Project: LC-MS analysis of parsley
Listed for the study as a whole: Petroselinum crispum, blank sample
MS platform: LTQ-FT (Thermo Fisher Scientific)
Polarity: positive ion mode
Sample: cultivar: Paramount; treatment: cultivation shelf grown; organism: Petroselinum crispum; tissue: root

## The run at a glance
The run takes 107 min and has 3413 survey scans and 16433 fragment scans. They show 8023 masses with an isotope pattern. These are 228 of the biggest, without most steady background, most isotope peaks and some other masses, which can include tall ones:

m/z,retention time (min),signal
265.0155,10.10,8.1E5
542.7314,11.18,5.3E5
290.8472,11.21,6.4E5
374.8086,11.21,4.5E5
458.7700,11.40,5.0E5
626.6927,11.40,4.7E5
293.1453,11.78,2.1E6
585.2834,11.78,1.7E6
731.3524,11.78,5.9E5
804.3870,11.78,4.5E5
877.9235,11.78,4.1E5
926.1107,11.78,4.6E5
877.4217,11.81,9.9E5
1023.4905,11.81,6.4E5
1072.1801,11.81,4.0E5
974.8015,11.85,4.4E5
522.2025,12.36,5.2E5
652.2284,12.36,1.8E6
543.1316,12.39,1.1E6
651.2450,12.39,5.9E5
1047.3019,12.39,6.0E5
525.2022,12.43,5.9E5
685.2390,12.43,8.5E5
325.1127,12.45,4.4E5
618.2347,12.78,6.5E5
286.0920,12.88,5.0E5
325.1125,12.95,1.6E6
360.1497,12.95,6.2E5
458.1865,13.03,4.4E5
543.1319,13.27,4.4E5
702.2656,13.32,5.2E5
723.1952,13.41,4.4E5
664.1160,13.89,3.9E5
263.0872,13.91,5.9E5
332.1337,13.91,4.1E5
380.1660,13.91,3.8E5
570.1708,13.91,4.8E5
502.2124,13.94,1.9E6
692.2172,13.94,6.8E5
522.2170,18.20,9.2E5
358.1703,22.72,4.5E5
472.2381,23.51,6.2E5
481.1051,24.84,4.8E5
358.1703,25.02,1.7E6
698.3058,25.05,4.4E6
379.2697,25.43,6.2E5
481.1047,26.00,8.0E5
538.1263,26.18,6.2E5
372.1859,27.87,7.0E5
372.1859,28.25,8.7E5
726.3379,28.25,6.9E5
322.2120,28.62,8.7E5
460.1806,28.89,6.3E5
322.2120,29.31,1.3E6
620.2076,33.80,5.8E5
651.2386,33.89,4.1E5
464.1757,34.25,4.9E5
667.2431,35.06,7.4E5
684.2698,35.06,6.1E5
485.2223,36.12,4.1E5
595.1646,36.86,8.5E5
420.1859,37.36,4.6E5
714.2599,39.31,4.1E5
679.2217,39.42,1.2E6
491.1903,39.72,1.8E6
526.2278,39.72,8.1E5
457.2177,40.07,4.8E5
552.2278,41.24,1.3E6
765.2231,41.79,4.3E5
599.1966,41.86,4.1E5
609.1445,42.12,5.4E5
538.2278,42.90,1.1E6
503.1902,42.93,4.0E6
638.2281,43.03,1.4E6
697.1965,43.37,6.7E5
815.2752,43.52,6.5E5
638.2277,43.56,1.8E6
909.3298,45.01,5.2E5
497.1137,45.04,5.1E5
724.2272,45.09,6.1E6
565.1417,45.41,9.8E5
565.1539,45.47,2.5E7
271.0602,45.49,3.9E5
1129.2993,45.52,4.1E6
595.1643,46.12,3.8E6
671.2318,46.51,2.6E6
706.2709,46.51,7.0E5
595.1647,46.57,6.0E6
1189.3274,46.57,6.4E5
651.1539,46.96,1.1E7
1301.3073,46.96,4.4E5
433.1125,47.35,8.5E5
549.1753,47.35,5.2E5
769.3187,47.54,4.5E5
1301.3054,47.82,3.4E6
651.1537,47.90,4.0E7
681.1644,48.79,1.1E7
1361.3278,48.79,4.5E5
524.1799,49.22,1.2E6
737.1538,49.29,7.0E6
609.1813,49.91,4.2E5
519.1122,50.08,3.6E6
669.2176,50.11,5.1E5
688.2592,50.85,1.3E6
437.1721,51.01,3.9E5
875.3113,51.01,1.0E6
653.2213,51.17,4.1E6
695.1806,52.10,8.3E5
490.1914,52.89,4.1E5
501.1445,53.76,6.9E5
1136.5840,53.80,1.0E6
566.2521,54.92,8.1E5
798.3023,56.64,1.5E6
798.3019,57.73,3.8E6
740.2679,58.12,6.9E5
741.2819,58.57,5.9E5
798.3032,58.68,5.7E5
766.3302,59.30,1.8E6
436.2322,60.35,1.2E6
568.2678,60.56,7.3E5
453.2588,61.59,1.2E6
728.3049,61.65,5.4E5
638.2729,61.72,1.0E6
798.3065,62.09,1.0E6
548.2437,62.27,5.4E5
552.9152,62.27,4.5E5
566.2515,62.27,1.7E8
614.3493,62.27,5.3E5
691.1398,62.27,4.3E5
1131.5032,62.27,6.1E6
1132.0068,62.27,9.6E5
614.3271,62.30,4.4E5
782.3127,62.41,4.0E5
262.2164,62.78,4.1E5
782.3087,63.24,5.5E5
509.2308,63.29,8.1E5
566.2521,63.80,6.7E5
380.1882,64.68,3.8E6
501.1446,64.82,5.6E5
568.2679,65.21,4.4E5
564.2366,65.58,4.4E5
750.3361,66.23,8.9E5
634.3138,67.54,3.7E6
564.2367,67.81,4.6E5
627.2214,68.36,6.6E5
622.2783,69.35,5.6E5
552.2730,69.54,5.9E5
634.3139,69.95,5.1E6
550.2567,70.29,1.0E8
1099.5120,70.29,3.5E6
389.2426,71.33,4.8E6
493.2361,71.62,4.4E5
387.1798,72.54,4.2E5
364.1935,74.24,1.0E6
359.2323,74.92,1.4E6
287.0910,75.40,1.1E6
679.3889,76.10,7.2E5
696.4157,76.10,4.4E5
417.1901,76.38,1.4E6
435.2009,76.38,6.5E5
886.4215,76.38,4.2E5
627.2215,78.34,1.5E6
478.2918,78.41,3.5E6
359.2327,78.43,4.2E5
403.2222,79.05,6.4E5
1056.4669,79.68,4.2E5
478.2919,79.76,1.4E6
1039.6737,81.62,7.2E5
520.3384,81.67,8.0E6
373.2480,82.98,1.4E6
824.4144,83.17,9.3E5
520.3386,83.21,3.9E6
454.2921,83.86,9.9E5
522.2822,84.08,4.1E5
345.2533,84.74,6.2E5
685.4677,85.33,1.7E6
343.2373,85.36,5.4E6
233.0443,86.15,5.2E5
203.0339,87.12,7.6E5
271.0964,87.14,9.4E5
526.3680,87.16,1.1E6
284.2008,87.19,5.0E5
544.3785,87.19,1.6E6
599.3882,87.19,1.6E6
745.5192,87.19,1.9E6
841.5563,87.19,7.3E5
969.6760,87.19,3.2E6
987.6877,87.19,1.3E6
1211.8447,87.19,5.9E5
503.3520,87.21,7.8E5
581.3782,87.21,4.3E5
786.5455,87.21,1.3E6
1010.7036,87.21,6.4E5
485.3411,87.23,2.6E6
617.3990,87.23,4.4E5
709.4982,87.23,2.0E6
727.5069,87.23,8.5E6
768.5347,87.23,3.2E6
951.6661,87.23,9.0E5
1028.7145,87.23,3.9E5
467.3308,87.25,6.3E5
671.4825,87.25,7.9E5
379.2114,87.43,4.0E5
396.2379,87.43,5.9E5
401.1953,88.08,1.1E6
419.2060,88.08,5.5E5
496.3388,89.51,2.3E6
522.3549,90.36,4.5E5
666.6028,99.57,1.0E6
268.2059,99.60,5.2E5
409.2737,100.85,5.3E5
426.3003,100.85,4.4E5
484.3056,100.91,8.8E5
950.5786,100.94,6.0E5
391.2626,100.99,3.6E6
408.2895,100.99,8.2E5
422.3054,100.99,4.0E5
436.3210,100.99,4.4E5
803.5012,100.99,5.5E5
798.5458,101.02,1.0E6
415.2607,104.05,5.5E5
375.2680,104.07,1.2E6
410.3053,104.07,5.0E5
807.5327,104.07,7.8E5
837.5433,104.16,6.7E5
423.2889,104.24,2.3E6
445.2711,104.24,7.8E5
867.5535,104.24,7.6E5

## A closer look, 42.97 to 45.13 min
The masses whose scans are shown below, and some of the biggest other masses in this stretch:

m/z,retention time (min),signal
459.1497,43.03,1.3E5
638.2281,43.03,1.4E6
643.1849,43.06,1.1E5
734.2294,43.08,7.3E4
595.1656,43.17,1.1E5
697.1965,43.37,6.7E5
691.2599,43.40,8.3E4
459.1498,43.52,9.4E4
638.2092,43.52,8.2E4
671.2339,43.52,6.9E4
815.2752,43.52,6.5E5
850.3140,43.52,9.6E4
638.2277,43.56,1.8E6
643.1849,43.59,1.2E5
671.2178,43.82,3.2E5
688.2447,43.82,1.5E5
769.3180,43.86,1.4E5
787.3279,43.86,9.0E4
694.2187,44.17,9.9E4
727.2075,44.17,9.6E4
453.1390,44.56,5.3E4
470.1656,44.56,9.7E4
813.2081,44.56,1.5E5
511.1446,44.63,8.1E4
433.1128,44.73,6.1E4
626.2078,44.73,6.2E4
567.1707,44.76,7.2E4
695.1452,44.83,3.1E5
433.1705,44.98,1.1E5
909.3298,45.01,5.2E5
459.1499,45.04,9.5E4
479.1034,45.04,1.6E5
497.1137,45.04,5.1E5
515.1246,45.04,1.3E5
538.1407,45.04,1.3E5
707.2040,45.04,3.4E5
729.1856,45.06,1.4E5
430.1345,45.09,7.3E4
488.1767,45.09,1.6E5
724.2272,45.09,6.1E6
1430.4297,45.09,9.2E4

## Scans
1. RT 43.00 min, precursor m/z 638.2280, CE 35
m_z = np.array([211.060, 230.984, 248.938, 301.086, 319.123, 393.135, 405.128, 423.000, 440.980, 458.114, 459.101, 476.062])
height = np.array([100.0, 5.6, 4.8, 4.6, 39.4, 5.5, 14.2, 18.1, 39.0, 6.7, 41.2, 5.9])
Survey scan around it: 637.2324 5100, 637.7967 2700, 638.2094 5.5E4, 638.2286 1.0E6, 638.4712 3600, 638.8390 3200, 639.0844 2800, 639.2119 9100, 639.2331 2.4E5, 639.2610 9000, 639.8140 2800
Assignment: Best ion formula, uncertain: C26H40NO17+.
Assigned peaks:
- 211.060 C10H11O5+
- 301.086 C20H13O3+
- 319.123 C10H23O11+
- 405.128 C16H23NO11+•
- 458.114 C15H24NO15+
- 459.101 C18H21NO13+•

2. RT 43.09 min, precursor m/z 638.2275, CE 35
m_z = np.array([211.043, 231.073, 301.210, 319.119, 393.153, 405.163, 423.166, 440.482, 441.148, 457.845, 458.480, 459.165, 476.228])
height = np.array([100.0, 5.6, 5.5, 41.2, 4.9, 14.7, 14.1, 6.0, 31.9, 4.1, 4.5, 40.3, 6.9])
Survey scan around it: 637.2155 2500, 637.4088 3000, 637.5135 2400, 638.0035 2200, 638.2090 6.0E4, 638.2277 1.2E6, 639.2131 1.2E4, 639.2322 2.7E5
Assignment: Best ion formula, uncertain: C26H40NO17+. A better scan would help confirm this.
Assigned peaks:
- 319.119 C17H19O6+
- 393.153 C20H25O8+
- 405.163 C17H27NO10+•
- 423.166 C21H27O9+
- 441.148 C16H27NO13+•
- 459.165 C24H27O9+

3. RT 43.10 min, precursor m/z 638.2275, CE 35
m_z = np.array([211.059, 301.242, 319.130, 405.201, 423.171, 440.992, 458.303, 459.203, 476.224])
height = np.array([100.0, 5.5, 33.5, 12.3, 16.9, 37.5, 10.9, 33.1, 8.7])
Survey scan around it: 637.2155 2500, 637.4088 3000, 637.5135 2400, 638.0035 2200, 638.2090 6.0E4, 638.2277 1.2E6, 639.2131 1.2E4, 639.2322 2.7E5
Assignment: Best ion formula, uncertain: C26H40NO17+. A better scan would help confirm this.

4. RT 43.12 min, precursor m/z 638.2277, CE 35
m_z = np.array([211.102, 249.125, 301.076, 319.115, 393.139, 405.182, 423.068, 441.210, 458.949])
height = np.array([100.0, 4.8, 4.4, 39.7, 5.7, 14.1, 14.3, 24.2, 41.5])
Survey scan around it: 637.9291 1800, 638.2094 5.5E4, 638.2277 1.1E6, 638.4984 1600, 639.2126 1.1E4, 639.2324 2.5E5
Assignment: Best ion formula, uncertain: C26H40NO17+. A better scan would help confirm this. Much of the strong signal is not assigned to this ion.

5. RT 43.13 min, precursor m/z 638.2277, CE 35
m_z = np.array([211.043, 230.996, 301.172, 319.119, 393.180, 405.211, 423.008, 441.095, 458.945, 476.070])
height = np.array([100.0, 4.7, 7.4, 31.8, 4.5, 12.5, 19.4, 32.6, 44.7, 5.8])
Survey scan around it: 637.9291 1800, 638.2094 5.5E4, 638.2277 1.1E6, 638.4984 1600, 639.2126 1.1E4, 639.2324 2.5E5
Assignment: Best ion formula, uncertain: C26H40NO17+. A better scan would help confirm this.

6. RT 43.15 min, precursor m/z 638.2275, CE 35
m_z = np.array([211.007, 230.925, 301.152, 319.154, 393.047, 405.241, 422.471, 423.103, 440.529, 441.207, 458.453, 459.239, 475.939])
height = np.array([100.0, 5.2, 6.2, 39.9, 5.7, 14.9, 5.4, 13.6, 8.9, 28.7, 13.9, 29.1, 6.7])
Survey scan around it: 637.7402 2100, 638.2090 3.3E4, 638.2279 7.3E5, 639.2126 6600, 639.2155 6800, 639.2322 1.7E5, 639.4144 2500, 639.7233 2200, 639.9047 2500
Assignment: Best ion formula, uncertain: C26H40NO17+. A better scan would help confirm this.

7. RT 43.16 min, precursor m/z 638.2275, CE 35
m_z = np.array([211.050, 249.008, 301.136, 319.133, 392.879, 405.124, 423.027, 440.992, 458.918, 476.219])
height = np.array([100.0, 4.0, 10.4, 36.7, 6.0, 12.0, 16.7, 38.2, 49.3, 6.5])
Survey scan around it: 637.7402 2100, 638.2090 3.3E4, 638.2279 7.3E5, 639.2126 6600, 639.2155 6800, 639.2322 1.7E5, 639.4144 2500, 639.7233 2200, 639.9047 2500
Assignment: Best ion formula, uncertain: C26H40NO17+. A better scan would help confirm this. Much of the strong signal is not assigned to this ion.

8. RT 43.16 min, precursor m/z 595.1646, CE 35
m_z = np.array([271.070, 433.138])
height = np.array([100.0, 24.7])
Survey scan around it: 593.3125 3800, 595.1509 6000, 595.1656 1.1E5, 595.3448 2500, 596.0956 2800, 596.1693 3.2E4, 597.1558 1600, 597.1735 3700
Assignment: Best ion formula, uncertain: C27H31O15+. A better scan would help confirm this. Much of the strong signal is not assigned to this ion.

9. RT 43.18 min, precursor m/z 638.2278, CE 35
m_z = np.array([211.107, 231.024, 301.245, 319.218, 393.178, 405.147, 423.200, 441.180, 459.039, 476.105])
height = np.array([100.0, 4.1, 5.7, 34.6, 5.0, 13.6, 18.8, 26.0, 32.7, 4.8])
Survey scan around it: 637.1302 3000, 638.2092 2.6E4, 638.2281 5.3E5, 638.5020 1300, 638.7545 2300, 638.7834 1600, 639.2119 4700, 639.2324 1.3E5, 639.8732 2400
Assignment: Best ion formula, uncertain: C26H40NO17+. A better scan would help confirm this.

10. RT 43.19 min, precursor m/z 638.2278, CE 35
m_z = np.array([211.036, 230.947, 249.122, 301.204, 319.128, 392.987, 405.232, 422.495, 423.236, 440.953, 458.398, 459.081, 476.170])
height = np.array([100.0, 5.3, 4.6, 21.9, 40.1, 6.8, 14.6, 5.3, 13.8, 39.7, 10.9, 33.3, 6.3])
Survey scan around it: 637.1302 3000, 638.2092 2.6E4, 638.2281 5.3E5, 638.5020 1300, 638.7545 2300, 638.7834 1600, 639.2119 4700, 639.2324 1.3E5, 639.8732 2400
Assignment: Best ion formula, uncertain: C26H40NO17+. A better scan would help confirm this. Much of the strong signal is not assigned to this ion.

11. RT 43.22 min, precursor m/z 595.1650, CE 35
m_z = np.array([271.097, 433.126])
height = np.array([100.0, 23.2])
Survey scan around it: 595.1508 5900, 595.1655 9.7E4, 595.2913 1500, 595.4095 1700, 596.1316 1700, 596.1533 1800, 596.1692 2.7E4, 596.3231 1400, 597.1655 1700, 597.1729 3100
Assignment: The ion is C27H31O15+.
Assigned peaks:
- 271.097 C16H15O4+

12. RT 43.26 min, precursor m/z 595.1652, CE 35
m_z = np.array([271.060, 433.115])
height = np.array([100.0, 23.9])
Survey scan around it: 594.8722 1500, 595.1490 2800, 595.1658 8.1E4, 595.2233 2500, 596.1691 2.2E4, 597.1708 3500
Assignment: The ion is C27H31O15+.
Assigned peaks:
- 271.060 C15H11O5+

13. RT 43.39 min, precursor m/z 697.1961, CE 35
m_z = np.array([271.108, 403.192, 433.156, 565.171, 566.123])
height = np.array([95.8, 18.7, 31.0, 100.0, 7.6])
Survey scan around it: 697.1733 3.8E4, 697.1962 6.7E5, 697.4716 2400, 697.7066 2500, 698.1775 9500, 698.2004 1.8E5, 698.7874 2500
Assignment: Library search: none. Formula candidates: C25H38N4O17P+, score 0.11.

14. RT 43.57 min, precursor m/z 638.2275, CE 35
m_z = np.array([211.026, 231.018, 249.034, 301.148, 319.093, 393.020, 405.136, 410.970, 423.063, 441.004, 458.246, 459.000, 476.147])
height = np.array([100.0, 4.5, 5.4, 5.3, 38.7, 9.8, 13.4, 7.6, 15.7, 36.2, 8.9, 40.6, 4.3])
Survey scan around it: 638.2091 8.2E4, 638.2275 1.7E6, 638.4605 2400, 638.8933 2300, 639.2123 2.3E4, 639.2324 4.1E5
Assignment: Best ion formula, uncertain: C26H40NO17+. A better scan would help confirm this.

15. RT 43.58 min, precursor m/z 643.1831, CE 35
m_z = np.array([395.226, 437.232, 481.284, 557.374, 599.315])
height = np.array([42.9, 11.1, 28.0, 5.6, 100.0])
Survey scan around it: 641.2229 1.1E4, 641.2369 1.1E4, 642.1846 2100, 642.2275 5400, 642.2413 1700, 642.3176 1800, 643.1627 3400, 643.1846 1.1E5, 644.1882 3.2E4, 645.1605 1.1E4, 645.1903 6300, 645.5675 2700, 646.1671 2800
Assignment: Best ion formula, uncertain: C26H36NaO17+. This ion alone may not settle the call. Much of the strong signal is not assigned to this ion.

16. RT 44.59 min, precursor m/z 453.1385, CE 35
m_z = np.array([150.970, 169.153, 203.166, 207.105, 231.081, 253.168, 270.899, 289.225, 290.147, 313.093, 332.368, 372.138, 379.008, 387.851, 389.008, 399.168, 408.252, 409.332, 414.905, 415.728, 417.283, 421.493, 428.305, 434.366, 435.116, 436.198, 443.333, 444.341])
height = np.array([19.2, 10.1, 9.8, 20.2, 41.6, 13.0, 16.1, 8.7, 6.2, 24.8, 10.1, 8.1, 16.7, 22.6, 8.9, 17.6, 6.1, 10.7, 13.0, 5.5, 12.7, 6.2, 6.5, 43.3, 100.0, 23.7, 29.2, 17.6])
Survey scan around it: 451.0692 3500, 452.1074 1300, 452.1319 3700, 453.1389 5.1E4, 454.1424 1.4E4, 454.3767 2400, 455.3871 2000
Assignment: Best ion formula, uncertain: C21H25O11+. Much of the strong signal is not assigned to this ion.

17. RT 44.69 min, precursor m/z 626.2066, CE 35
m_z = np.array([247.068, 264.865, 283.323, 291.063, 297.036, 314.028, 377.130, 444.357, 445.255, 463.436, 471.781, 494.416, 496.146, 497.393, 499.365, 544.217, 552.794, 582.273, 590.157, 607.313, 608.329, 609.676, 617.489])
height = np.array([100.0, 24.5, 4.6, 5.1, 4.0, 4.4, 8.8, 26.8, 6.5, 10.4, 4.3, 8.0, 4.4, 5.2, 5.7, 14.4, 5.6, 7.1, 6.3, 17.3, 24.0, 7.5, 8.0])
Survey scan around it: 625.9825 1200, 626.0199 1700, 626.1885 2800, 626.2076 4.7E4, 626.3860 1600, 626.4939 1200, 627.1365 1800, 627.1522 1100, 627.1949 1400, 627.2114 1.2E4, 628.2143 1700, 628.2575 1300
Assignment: Best ion formula, uncertain: C28H36NO15+. A better scan would help confirm this.

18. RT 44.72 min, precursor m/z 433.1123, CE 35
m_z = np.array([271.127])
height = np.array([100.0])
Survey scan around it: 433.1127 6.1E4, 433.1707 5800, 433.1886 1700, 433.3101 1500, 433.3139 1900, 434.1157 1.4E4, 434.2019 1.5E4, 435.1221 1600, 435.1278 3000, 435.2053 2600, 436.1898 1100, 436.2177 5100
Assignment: Best ion formula, uncertain: C21H21O10+. A better scan would help confirm this. Much of the strong signal is not assigned to this ion.

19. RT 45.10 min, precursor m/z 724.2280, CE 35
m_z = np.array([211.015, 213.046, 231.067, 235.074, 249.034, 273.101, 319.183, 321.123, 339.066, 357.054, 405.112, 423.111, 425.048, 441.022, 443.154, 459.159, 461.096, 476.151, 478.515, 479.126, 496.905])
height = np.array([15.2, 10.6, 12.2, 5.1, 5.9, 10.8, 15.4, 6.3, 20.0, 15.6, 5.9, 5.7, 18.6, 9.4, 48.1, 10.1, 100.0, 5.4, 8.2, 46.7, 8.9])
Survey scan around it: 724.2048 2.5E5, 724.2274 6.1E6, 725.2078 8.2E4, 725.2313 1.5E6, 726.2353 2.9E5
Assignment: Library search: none. No formula scored well.

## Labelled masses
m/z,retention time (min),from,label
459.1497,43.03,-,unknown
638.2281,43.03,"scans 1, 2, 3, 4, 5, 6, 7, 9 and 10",tentatively C26H40NO17+
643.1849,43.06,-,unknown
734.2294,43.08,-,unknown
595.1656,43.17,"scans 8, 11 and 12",tentatively C27H31O15+ (the spectrum may be mixed)
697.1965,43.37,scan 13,unknown
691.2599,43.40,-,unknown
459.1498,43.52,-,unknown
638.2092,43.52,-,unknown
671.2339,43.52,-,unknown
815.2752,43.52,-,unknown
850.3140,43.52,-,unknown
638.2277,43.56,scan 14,tentatively C26H40NO17+
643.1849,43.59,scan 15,tentatively C26H36NaO17+ (the spectrum may be mixed)
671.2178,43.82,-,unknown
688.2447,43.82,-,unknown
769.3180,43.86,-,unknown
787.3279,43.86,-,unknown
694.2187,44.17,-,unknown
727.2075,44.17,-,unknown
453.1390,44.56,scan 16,tentatively C21H25O11+ (the spectrum may be mixed)
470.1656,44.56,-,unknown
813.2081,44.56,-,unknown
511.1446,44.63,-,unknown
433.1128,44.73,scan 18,tentatively C21H21O10+ (the spectrum may be mixed)
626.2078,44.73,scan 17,tentatively C28H36NO15+
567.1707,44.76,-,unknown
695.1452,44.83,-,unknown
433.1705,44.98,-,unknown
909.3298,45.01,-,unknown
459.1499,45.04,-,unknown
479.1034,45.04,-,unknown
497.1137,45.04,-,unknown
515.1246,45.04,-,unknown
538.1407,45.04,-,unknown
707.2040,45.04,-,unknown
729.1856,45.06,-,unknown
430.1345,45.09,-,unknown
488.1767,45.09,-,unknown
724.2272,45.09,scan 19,unknown
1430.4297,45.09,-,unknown